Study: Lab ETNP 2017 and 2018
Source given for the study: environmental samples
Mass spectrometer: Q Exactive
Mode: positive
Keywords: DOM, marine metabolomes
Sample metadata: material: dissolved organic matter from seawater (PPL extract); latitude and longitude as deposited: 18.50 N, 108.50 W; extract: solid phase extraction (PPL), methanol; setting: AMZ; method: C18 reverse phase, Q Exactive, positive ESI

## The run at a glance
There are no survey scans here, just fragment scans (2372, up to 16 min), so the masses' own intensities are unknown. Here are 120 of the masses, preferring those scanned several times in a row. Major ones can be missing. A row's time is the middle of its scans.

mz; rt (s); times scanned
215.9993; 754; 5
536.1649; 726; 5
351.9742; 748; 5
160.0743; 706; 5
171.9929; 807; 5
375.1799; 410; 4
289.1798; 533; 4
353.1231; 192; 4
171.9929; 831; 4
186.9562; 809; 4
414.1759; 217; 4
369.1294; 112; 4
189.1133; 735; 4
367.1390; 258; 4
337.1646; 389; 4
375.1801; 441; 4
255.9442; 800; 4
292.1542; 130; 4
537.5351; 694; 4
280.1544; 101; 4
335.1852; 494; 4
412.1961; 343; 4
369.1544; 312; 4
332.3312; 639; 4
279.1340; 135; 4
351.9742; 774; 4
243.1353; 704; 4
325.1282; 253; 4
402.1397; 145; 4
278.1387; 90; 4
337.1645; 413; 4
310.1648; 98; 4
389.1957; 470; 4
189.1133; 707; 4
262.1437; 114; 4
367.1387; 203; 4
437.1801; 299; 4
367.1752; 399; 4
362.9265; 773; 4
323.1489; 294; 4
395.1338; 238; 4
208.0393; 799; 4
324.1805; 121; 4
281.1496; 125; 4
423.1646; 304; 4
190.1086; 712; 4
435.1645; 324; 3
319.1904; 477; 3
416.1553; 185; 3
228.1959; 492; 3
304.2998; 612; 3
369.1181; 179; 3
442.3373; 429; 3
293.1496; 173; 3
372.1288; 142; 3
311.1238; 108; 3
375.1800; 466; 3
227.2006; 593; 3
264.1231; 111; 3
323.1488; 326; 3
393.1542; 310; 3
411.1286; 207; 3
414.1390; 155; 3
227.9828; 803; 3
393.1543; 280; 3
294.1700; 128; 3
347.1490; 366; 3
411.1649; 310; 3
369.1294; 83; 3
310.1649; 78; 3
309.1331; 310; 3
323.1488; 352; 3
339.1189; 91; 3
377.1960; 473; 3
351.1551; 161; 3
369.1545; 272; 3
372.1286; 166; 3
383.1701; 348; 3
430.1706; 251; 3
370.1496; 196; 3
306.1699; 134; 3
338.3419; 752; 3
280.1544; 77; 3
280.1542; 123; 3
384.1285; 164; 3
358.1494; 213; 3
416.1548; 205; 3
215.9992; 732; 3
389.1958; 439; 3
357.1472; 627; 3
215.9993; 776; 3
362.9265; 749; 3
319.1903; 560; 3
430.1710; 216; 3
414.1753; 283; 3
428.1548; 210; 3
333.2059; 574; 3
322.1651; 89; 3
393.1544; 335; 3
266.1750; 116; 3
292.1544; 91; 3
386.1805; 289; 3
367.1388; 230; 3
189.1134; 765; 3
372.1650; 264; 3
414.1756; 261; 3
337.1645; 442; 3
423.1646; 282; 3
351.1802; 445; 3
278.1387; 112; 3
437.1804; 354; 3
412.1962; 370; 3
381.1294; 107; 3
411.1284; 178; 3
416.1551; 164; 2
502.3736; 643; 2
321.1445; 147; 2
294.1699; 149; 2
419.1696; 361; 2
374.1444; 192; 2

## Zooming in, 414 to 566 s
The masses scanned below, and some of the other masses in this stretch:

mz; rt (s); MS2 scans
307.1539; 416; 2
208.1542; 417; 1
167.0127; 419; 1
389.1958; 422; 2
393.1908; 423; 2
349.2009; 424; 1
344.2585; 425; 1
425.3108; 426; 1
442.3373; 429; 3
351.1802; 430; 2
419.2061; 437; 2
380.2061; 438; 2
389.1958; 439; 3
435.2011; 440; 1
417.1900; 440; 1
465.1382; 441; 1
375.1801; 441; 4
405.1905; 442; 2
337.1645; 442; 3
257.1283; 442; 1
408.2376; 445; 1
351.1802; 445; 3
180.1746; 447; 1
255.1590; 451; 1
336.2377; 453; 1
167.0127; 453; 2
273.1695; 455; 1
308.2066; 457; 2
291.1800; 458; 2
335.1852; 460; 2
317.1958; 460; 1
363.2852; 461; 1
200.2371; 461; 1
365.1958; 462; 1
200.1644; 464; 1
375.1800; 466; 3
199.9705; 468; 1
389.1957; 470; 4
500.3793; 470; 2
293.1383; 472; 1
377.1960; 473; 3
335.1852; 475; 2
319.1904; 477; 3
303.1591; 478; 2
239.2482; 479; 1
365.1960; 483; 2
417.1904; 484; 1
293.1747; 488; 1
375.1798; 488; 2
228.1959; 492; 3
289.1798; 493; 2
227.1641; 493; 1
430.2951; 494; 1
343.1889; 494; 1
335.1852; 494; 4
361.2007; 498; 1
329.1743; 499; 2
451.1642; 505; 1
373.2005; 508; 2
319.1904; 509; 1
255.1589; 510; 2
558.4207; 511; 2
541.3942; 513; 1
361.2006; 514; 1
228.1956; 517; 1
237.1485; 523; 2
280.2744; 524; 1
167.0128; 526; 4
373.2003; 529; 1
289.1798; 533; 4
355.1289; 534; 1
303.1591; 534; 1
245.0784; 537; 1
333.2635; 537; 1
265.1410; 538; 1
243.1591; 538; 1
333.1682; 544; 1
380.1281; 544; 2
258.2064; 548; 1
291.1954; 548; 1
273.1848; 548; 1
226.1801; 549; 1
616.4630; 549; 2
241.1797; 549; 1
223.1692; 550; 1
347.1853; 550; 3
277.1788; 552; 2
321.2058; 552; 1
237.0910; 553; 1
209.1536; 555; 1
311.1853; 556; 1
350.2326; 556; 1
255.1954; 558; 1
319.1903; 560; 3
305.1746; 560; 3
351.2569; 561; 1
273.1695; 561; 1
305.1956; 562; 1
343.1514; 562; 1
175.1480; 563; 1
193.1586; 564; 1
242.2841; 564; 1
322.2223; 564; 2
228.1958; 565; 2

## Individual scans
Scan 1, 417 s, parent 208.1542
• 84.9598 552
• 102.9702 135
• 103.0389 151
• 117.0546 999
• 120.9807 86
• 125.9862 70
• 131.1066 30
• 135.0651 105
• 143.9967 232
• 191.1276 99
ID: Likely formula C9H18O4 ([M+NH4]+, ion C9H22NO4+). Much of the strong signal is not assigned to this ion.

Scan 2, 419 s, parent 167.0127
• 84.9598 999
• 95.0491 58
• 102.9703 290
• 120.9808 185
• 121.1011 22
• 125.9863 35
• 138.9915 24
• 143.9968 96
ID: Reads as inorganic or metal-containing ion. (p = 0.80)

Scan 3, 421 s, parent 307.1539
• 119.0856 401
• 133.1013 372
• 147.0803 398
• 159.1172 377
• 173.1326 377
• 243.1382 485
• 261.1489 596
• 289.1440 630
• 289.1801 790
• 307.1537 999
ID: Likely formula C17H22O5 ([M+H]+, ion C17H23O5+). (p = 0.79).
Assigned peaks: 307.1537 C17H23O5+ precursor; 289.1440 C17H21O4+ loss of H2O; 261.1489 C16H21O3+ loss of CH2O2; 243.1382 C16H19O2+ loss of CH2O2 + H2O; 173.1326 C13H17+; 159.1172 C12H15+; 147.0803 C10H11O+; 133.1013 C10H13+; 119.0856 C9H11+

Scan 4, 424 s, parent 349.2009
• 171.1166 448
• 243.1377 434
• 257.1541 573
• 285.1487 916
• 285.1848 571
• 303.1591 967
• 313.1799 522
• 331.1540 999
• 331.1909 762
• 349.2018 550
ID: Likely formula C20H28O5 ([M+H]+, ion C20H29O5+). (p = 0.86).
Assigned peaks: 349.2018 C20H29O5+ precursor; 331.1909 C20H27O4+ loss of H2O; 313.1799 C20H25O3+ loss of 2 H2O; 303.1591 C18H23O4+ loss of C2H6O; 285.1848 C19H25O2+ loss of CH2O2 + H2O; 285.1487 C18H21O3+; 257.1541 C17H21O2+ loss of C3H8O3; 243.1377 C16H19O2+; 171.1166 C13H15+

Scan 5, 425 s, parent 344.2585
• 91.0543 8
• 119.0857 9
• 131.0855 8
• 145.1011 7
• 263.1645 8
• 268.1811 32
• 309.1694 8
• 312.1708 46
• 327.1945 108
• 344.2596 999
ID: Best ion formula, uncertain: C22H34NO2+.

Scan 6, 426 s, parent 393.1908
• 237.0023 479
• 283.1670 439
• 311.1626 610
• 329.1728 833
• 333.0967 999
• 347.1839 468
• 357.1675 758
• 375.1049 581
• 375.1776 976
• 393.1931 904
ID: The ion is C21H29O7+. This scan alone may not settle the call.

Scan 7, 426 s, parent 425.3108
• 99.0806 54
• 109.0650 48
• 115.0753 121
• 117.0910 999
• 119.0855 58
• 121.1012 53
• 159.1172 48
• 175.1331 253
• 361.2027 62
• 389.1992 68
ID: [M+H]+ of C21H44O8; probably PPG (7), CC(O)COC(C)COC(C)COC(C)COC(C)COC(C)COC(C)CO or a near isomer. (p = 0.78). Class: Organooxygen compounds.
Assigned peaks: 175.1331 C9H19O3+; 159.1172 C12H15+; 121.1012 C9H13+; 119.0855 C9H11+; 117.0910 C6H13O2+; 115.0753 C6H11O2+; 109.0650 C7H9O+; 99.0806 C6H11O+
Possible structures for C21H44O8 [M+H]+ (probability): PPG (7), CC(O)COC(C)COC(C)COC(C)COC(C)COC(C)COC(C)CO (28%); CC(O)COCC(C)OCC(C)OCC(C)OCC(C)OCC(C)OCC(C)O (5%); OCCCOCCCOCCCOCCCOCCCOCCCOCCCO (4%); none of these (63%)

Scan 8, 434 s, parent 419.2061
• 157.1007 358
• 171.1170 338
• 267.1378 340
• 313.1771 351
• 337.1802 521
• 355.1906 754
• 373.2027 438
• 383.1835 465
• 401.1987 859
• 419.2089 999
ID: The ion is C23H31O7+. (p = 0.99).
Assigned peaks: 419.2089 C23H31O7+ precursor; 355.1906 C22H27O4+ loss of CH2O2 + H2O; 337.1802 C22H25O3+; 267.1378 C18H19O2+; 171.1170 C13H15+; 157.1007 C12H13+

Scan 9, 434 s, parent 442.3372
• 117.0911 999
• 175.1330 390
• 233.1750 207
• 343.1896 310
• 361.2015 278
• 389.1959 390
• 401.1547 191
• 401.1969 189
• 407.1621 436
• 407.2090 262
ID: Comes out with scan 7, and the two masses fit one molecule, C21H44O8, as [M+H]+ there and [M+NH4]+ here. That would make the ion C21H48NO8+.

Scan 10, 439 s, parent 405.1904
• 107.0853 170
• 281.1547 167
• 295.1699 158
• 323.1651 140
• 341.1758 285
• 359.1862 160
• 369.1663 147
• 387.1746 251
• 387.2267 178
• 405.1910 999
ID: Likely formula C22H28O7 ([M+H]+, ion C22H29O7+). (p = 0.87).
Assigned peaks: 405.1910 C22H29O7+ precursor; 359.1862 C21H27O5+ loss of CH2O2; 341.1758 C21H25O4+ loss of CH2O2 + H2O; 323.1651 C21H23O3+; 295.1699 C20H23O2+; 281.1547 C19H21O2+; 107.0853 C8H11+

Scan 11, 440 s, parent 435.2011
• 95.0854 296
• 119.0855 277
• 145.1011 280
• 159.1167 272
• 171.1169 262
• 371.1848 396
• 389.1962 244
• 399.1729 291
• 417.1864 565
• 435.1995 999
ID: Best ion formula, uncertain: C23H31O8+. (p = 0.85).
Assigned peaks: 435.1995 C23H31O8+ precursor; 389.1962 C22H29O6+ loss of CH2O2; 371.1848 C22H27O5+ loss of CH2O2 + H2O; 171.1169 C13H15+; 159.1167 C12H15+; 145.1011 C11H13+; 119.0855 C9H11+; 95.0854 C7H11+

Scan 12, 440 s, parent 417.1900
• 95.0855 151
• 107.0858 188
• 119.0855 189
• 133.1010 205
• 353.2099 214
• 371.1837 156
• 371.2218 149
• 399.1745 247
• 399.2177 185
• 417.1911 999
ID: Best ion formula, uncertain: C23H29O7+. (p = 0.59).
Assigned peaks: 417.1911 C23H29O7+ precursor; 133.1010 C10H13+; 119.0855 C9H11+; 107.0858 C8H11+; 95.0855 C7H11+

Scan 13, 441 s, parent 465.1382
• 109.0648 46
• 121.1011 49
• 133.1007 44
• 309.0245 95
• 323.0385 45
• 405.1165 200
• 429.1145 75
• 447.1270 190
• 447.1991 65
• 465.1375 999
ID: Candidate ion formulas, none certain: C20H26NaO11+ 0.43. Losses from the precursor: H2O to 447.1270, C2H4O2 to 405.1165. Small ions: 133.1007 C10H13+, 121.1011 C9H13+, 109.0648 C7H9O+.

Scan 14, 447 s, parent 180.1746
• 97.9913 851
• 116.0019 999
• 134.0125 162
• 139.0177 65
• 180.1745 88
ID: The ion is C12H22N+. This scan alone may not settle the call. Much of the strong signal is not assigned to this ion.

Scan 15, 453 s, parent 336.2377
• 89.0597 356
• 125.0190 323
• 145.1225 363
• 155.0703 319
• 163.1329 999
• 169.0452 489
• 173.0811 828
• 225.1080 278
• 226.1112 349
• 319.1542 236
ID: [M+NH4]+ of C16H30O6; a weak lead is 6-[2-(2-hexoxyethoxy)ethoxy]-6-oxohexanoic acid, CCCCCCOCCOCCOC(=O)CCCCC(=O)O or something close to it. (p = 0.51).
Assigned peaks: 173.0811 C8H13O4+; 163.1329 C8H19O3+; 155.0703 C8H11O3+; 145.1225 C8H17O2+; 89.0597 C4H9O2+

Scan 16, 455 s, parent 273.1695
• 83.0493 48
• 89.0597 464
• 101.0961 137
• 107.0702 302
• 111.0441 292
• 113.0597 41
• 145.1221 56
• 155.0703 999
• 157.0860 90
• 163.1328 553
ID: Best ion formula, uncertain: C14H25O5+. (p = 0.83).
Assigned peaks: 163.1328 C8H19O3+; 157.0860 C8H13O3+; 155.0703 C8H11O3+; 145.1221 C8H17O2+; 113.0597 C6H9O2+; 111.0441 C6H7O2+; 107.0702 C4H11O3+; 101.0961 C6H13O+; 89.0597 C4H9O2+; 83.0493 C5H7O+
Possible structures for C14H26O6 [M+H-H2O]+ (probability): 6-[2-(2-butoxyethoxy)ethoxy]-6-oxohexanoic acid, CCCCOCCOCCOC(=O)CCCCC(=O)O (14%); none of these (86%)

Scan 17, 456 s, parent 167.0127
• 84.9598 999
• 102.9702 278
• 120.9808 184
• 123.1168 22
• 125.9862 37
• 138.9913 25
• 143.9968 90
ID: Reads as inorganic or metal-containing ion. (p = 0.80)

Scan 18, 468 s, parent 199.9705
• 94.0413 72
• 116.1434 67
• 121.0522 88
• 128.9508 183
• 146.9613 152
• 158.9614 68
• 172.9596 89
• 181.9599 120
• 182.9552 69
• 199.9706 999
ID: Probably not a sample metabolite as such: iron adduct ion, FeC5H8N2OS+. (p = 0.95)

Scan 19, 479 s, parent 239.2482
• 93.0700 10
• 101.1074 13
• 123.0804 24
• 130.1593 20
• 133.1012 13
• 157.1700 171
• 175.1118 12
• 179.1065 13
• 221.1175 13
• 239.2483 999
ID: Best ion formula, uncertain: C15H31N2+. The call may need more than this one scan. (p = 0.76).
Assigned peaks: 239.2483 C15H31N2+ precursor; 157.1700 C9H21N2+ loss of C6H10; 130.1593 C8H20N+; 101.1074 C5H13N2+; 93.0700 C7H9+
Possible structures for C15H30N2 [M+H]+ (probability): CCCCN(C=NC1CCCCC1)CCCC (in silico) (13%); none of these (87%)

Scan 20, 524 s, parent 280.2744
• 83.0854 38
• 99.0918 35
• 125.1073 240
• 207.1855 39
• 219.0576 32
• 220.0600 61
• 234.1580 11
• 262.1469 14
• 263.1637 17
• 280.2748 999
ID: Candidate ion formulas, none certain: C17H34N3+ 0.20. Small ions: 125.1073 C7H13N2+, 99.0918 C5H11N2+, 83.0854 C6H11+.

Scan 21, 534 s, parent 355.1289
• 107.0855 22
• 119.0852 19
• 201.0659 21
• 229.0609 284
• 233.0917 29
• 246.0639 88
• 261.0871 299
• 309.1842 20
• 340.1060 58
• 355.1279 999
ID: Likely formula C19H18N2O5 ([M+H]+, ion C19H19N2O5+). (p = 0.85).
Assigned peaks: 355.1279 C19H19N2O5+ precursor; 340.1060 C18H16N2O5+•; 261.0871 C13H13N2O4+ loss of C6H6O; 246.0639 C12H10N2O4+•; 233.0917 C12H13N2O3+; 229.0609 C12H9N2O3+; 201.0659 C11H9N2O2+; 119.0852 C9H11+; 107.0855 C8H11+

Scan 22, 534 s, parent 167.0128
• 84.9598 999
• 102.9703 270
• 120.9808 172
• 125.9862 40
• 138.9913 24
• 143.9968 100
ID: Reads as inorganic or metal-containing ion. (p = 0.80)

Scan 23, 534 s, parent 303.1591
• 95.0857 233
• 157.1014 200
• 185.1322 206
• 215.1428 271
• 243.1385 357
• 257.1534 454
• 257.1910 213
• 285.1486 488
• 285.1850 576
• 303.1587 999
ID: The ion is C18H23O4+. (p = 1.00).
Assigned peaks: 303.1587 C18H23O4+ precursor; 285.1486 C18H21O3+ loss of H2O; 257.1534 C17H21O2+ loss of CH2O2; 243.1385 C16H19O2+ loss of C2H4O2; 215.1428 C15H19O+ loss of C3H4O3; 185.1322 C14H17+; 157.1014 C12H13+; 95.0857 C7H11+

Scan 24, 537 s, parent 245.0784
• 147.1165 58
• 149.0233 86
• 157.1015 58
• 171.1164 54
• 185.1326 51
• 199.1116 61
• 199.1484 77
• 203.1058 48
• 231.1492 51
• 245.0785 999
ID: Likely formula C12H14O4 ([M+Na]+, ion C12H14NaO4+).

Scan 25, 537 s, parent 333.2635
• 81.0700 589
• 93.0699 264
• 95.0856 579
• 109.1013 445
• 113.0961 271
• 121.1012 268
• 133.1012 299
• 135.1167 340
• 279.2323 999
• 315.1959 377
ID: Likely formula C18H36O5 ([M+H]+, ion C18H37O5+). (p = 0.95). Class: Fatty Acyls.
Assigned peaks: 279.2323 C18H31O2+ loss of 3 H2O; 135.1167 C10H15+; 133.1012 C10H13+; 121.1012 C9H13+; 113.0961 C7H13O+; 109.1013 C8H13+; 95.0856 C7H11+; 93.0699 C7H9+; 81.0700 C6H9+
Possible structures for C18H36O5 [M+H]+ (probability): 9,11,12-trihydroxyoctadecanoic acid, CCCCCCC(O)C(O)CC(O)CCCCCCCC(=O)O (9%); 10,11,12-trihydroxyoctadecanoic acid, CCCCCCC(O)C(O)C(O)CCCCCCCCC(=O)O (6%); 9,10,12-trihydroxyoctadecanoic acid, CCCCCCC(O)CC(O)C(O)CCCCCCCC(=O)O (5%); none of these (80%)

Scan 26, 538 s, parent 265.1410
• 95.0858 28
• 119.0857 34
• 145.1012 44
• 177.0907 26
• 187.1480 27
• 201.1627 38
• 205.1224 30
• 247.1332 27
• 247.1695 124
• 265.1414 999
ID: Best ion formula, uncertain: C13H22NaO4+. (p = 0.68).
Assigned peaks: 265.1414 C13H22NaO4+ precursor; 205.1224 C13H17O2+; 177.0907 C11H13O2+; 145.1012 C11H13+; 119.0857 C9H11+; 95.0858 C7H11+

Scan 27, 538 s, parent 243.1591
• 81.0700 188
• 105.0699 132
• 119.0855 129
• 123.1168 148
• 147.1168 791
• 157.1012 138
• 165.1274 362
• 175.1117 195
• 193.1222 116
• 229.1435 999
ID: A weak lead: FA 12:2;O2 methyl ester, C13H22O4, [M+H]+. (p = 0.55).
Assigned peaks: 229.1435 C12H21O4+ loss of CH2; 193.1222 C12H17O2+; 175.1117 C12H15O+; 165.1274 C11H17O+ loss of C2H6O3; 157.1012 C12H13+; 147.1168 C11H15+; 123.1168 C9H15+; 119.0855 C9H11+; 105.0699 C8H9+; 81.0700 C6H9+

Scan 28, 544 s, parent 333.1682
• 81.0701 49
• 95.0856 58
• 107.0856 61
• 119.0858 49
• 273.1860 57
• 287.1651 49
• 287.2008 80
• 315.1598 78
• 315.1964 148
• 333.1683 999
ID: Best ion formula, uncertain: C19H25O5+. This scan alone may not settle the call. (p = 0.86).
Assigned peaks: 333.1683 C19H25O5+ precursor; 315.1598 C19H23O4+ loss of H2O; 287.1651 C18H23O3+ loss of CH2O2; 119.0858 C9H11+; 107.0856 C8H11+; 95.0856 C7H11+; 81.0701 C6H9+

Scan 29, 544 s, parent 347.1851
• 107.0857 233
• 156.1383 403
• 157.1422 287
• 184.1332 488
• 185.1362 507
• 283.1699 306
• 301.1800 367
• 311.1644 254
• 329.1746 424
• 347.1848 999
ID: The ion is C20H27O5+. (p = 0.99).
Assigned peaks: 347.1848 C20H27O5+ precursor; 329.1746 C20H25O4+ loss of H2O; 311.1644 C20H23O3+ loss of 2 H2O; 301.1800 C19H25O3+ loss of CH2O2; 283.1699 C19H23O2+ loss of CH2O2 + H2O; 107.0857 C8H11+

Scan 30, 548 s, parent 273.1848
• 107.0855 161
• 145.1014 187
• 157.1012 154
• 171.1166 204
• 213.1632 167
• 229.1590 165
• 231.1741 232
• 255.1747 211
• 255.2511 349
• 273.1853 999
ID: The ion is C18H25O2+. (p = 1.00).
Assigned peaks: 273.1853 C18H25O2+ precursor; 255.1747 C18H23O+ loss of H2O; 231.1741 C16H23O+ loss of C2H2O; 229.1590 C16H21O+ loss of C2H4O; 213.1632 C16H21+ loss of C2H4O2; 171.1166 C13H15+; 157.1012 C12H13+; 145.1014 C11H13+; 107.0855 C8H11+

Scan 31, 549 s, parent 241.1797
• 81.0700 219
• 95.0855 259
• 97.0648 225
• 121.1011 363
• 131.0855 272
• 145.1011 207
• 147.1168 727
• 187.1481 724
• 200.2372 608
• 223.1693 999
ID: A weak lead: FA 14:2;O, C14H24O3, [M+H]+. (p = 0.51).
Assigned peaks: 223.1693 C14H23O2+ loss of H2O; 187.1481 C14H19+ loss of 3 H2O; 147.1168 C11H15+; 145.1011 C11H13+; 131.0855 C10H11+; 121.1011 C9H13+; 97.0648 C6H9O+; 95.0855 C7H11+; 81.0700 C6H9+

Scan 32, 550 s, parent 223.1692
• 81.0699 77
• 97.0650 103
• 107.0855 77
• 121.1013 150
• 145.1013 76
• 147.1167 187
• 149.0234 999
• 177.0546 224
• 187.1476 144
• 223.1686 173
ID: Comes out with scan 31, and together they fit one molecule, C14H24O3, as [M+H]+ there and [M+H-H2O]+ here. The ion is then C14H23O2+.

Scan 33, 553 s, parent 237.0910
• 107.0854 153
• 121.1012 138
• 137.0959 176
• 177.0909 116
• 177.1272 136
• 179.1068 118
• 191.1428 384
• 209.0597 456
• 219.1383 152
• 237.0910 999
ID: Likely formula C16H12O2 ([M+H]+, ion C16H13O2+).

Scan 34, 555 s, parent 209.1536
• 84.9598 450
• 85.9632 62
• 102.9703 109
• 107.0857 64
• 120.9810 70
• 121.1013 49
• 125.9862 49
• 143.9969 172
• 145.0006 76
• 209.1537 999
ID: The ion is C13H21O2+. This scan alone may not settle the call.

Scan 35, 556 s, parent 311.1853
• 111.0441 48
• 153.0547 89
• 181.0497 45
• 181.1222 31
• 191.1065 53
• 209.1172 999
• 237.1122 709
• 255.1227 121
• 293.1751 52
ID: Likely formula C17H26O5 ([M+H]+, ion C17H27O5+). (p = 0.83).
Assigned peaks: 293.1751 C17H25O4+ loss of H2O; 255.1227 C13H19O5+ loss of C4H8; 237.1122 C13H17O4+ loss of C4H10O; 209.1172 C12H17O3+; 191.1065 C12H15O2+; 181.0497 C9H9O4+; 153.0547 C8H9O3+; 111.0441 C6H7O2+

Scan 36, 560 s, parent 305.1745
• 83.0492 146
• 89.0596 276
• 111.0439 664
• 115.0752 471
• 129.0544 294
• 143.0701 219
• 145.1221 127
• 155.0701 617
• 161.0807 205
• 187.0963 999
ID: Best ion formula, uncertain: C18H25O4+. (p = 0.79).
Assigned peaks: 187.0963 C9H15O4+; 161.0807 C7H13O4+; 155.0701 C8H11O3+; 145.1221 C8H17O2+; 143.0701 C7H11O3+; 129.0544 C6H9O3+; 115.0752 C6H11O2+; 111.0439 C6H7O2+; 83.0492 C5H7O+

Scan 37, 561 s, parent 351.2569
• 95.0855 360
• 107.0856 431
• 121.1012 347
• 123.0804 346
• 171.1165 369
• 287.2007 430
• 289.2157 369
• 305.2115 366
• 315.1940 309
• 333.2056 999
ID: Best ion formula, uncertain: C17H36NO6+. What was isolated is the M+1 isotope of that ion. (p = 0.62)

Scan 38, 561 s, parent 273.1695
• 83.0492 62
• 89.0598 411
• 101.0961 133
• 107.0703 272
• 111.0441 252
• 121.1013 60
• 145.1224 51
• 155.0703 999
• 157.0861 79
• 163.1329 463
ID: Best ion formula, uncertain: C14H25O5+. (p = 0.83).
Assigned peaks: 163.1329 C8H19O3+; 157.0861 C8H13O3+; 155.0703 C8H11O3+; 145.1224 C8H17O2+; 121.1013 C9H13+; 111.0441 C6H7O2+; 107.0703 C4H11O3+; 101.0961 C6H13O+; 89.0598 C4H9O2+; 83.0492 C5H7O+
Possible structures for C14H26O6 [M+H-H2O]+ (probability): 6-[2-(2-butoxyethoxy)ethoxy]-6-oxohexanoic acid, CCCCOCCOCCOC(=O)CCCCC(=O)O (14%); none of these (86%)

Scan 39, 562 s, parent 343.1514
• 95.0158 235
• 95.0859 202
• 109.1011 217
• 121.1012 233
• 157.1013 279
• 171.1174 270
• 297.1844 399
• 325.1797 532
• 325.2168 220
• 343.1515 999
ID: The ion is C15H28KO6+. This ion alone may not settle the call. (p = 0.92).
Assigned peaks: 343.1515 C15H28KO6+ precursor; 171.1174 C13H15+; 157.1013 C12H13+; 121.1012 C9H13+; 109.1011 C8H13+; 95.0859 C7H11+

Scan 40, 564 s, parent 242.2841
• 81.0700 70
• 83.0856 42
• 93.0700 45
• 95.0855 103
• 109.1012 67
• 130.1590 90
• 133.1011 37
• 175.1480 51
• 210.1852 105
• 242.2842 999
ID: Best ion formula, uncertain: C16H36N+.

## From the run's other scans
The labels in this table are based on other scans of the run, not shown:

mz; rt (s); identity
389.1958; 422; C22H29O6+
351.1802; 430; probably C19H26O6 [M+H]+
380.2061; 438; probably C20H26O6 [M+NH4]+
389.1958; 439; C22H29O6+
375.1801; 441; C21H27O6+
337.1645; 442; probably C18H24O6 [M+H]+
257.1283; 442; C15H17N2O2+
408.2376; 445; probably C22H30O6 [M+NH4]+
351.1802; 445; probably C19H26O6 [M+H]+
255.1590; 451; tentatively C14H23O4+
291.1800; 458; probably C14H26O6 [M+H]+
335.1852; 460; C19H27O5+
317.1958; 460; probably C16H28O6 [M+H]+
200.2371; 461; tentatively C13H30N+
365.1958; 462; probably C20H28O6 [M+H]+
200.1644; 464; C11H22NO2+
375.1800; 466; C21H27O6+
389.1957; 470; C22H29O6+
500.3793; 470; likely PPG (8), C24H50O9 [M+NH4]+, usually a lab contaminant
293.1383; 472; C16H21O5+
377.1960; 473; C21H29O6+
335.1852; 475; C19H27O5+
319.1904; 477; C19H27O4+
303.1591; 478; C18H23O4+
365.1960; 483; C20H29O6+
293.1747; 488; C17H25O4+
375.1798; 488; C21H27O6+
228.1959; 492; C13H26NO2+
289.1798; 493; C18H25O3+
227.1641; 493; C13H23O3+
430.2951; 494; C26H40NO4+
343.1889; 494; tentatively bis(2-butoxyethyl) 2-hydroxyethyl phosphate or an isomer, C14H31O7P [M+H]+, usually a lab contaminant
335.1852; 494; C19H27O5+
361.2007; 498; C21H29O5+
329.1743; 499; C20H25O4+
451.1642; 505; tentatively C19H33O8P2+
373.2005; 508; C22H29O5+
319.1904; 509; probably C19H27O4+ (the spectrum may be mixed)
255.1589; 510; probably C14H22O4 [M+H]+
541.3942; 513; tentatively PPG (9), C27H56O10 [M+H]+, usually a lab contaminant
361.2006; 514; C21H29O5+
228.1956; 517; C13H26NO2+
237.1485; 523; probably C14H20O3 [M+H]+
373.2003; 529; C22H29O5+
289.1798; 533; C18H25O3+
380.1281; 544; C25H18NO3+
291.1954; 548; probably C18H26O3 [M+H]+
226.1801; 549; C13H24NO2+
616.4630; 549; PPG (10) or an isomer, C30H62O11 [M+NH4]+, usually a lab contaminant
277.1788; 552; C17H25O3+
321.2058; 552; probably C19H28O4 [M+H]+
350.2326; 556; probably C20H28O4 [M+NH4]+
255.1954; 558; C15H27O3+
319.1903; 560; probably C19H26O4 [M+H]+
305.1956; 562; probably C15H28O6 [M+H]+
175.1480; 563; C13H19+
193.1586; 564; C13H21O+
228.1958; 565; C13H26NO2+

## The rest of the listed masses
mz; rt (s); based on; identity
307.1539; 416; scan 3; probably C17H22O5 [M+H]+
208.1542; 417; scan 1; probably C9H18O4 [M+NH4]+ (the spectrum may be mixed)
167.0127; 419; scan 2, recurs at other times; probably an inorganic or metal-containing ion (perhaps background, or a peak's tail)
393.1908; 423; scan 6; probably C21H29O7+
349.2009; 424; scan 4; probably C20H28O5 [M+H]+
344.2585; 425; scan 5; tentatively C22H34NO2+
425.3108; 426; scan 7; likely PPG (7) or an isomer, C21H44O8 [M+H]+, usually a lab contaminant
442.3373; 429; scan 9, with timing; probably [M+NH4]+ of the molecule that gives 425.3108 (likely PPG (7) or an isomer), usually a lab contaminant
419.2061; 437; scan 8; C23H31O7+
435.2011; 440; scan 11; tentatively C23H31O8+
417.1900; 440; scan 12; tentatively C23H29O7+
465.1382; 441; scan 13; not assigned
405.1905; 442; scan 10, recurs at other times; probably C22H28O7 [M+H]+ (perhaps background, or a peak's tail)
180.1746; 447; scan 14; probably C12H22N+ (the spectrum may be mixed)
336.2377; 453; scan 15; tentatively 6-[2-(2-hexoxyethoxy)ethoxy]-6-oxohexanoic acid or an isomer, C16H30O6 [M+NH4]+, usually a lab contaminant
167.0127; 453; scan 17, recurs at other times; probably an inorganic or metal-containing ion (perhaps background, or a peak's tail)
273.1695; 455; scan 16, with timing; probably [M+H-H2O]+ of the molecule that gives 291.1800 (C14H26O6)
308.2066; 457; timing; probably [M+NH4]+ of the molecule that gives 291.1800 (C14H26O6)
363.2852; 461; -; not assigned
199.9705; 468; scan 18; probably an iron adduct ion
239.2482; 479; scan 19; tentatively C15H31N2+
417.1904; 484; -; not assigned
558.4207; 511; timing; probably [M+NH4]+ of the molecule that gives 541.3942 (tentatively PPG (9)), usually a lab contaminant
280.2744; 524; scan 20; not assigned
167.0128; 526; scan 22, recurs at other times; probably an inorganic or metal-containing ion (perhaps background, or a peak's tail)
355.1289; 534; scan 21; probably C19H18N2O5 [M+H]+
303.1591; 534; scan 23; C18H23O4+
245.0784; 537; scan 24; probably C12H14O4 [M+Na]+
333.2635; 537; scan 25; probably C18H36O5 [M+H]+
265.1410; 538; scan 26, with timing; probably [M+Na]+ of the molecule that gives 243.1591 (tentatively FA 12:2;O2 methyl ester)
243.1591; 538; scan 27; tentatively FA 12:2;O2 methyl ester, C13H22O4 [M+H]+
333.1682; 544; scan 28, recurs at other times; tentatively C19H25O5+ (perhaps background, or a peak's tail)
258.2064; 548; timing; probably [M+NH4]+ of the molecule that gives 241.1797 (tentatively FA 14:2;O)
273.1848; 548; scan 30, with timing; probably [M+H-H2O]+ of the molecule that gives 291.1954 (C18H26O3)
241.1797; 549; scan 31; tentatively FA 14:2;O, C14H24O3 [M+H]+
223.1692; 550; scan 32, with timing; probably [M+H-H2O]+ of the molecule that gives 241.1797 (tentatively FA 14:2;O)
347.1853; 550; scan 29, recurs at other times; C20H27O5+ (perhaps background, or a peak's tail)
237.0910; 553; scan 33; probably C16H12O2 [M+H]+
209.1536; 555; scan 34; probably C13H21O2+
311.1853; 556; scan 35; probably C17H26O5 [M+H]+
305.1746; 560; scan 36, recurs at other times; tentatively C18H25O4+ (perhaps background, or a peak's tail)
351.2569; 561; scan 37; perhaps an isotope peak of C17H36NO6+
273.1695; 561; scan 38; tentatively C14H25O5+
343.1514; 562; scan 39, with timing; probably [M+K]+ of the molecule that gives 305.1956 (C15H28O6)
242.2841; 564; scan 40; tentatively C16H36N+
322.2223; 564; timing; probably [M+NH4]+ of the molecule that gives 305.1956 (C15H28O6)

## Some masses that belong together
- At 426 s, 2 masses probably come from one molecule, likely PPG (7) or an isomer (C21H44O8), usually a lab contaminant: 425.3108 [M+H]+ and 442.3373 [M+NH4]+.
- At 458 s, 3 masses probably come from one molecule, C14H26O6: 291.1800 [M+H]+, 308.2066 [M+NH4]+ and 273.1695 [M+H-H2O]+.
- At 513 s, 2 masses probably come from one molecule, tentatively PPG (9) (C27H56O10), usually a lab contaminant: 541.3942 [M+H]+ and 558.4207 [M+NH4]+.
- At 538 s, 2 masses probably come from one molecule, tentatively FA 12:2;O2 methyl ester (C13H22O4): 243.1591 [M+H]+ and 265.1410 [M+Na]+.
- At 548 s, 2 masses probably come from one molecule, C18H26O3: 291.1954 [M+H]+ and 273.1848 [M+H-H2O]+.
- At 549 s, 3 masses probably come from one molecule, tentatively FA 14:2;O (C14H24O3): 241.1797 [M+H]+, 258.2064 [M+NH4]+ and 223.1692 [M+H-H2O]+.
- At 562 s, 3 masses probably come from one molecule, C15H28O6: 305.1956 [M+H]+, 322.2223 [M+NH4]+ and 343.1514 [M+K]+.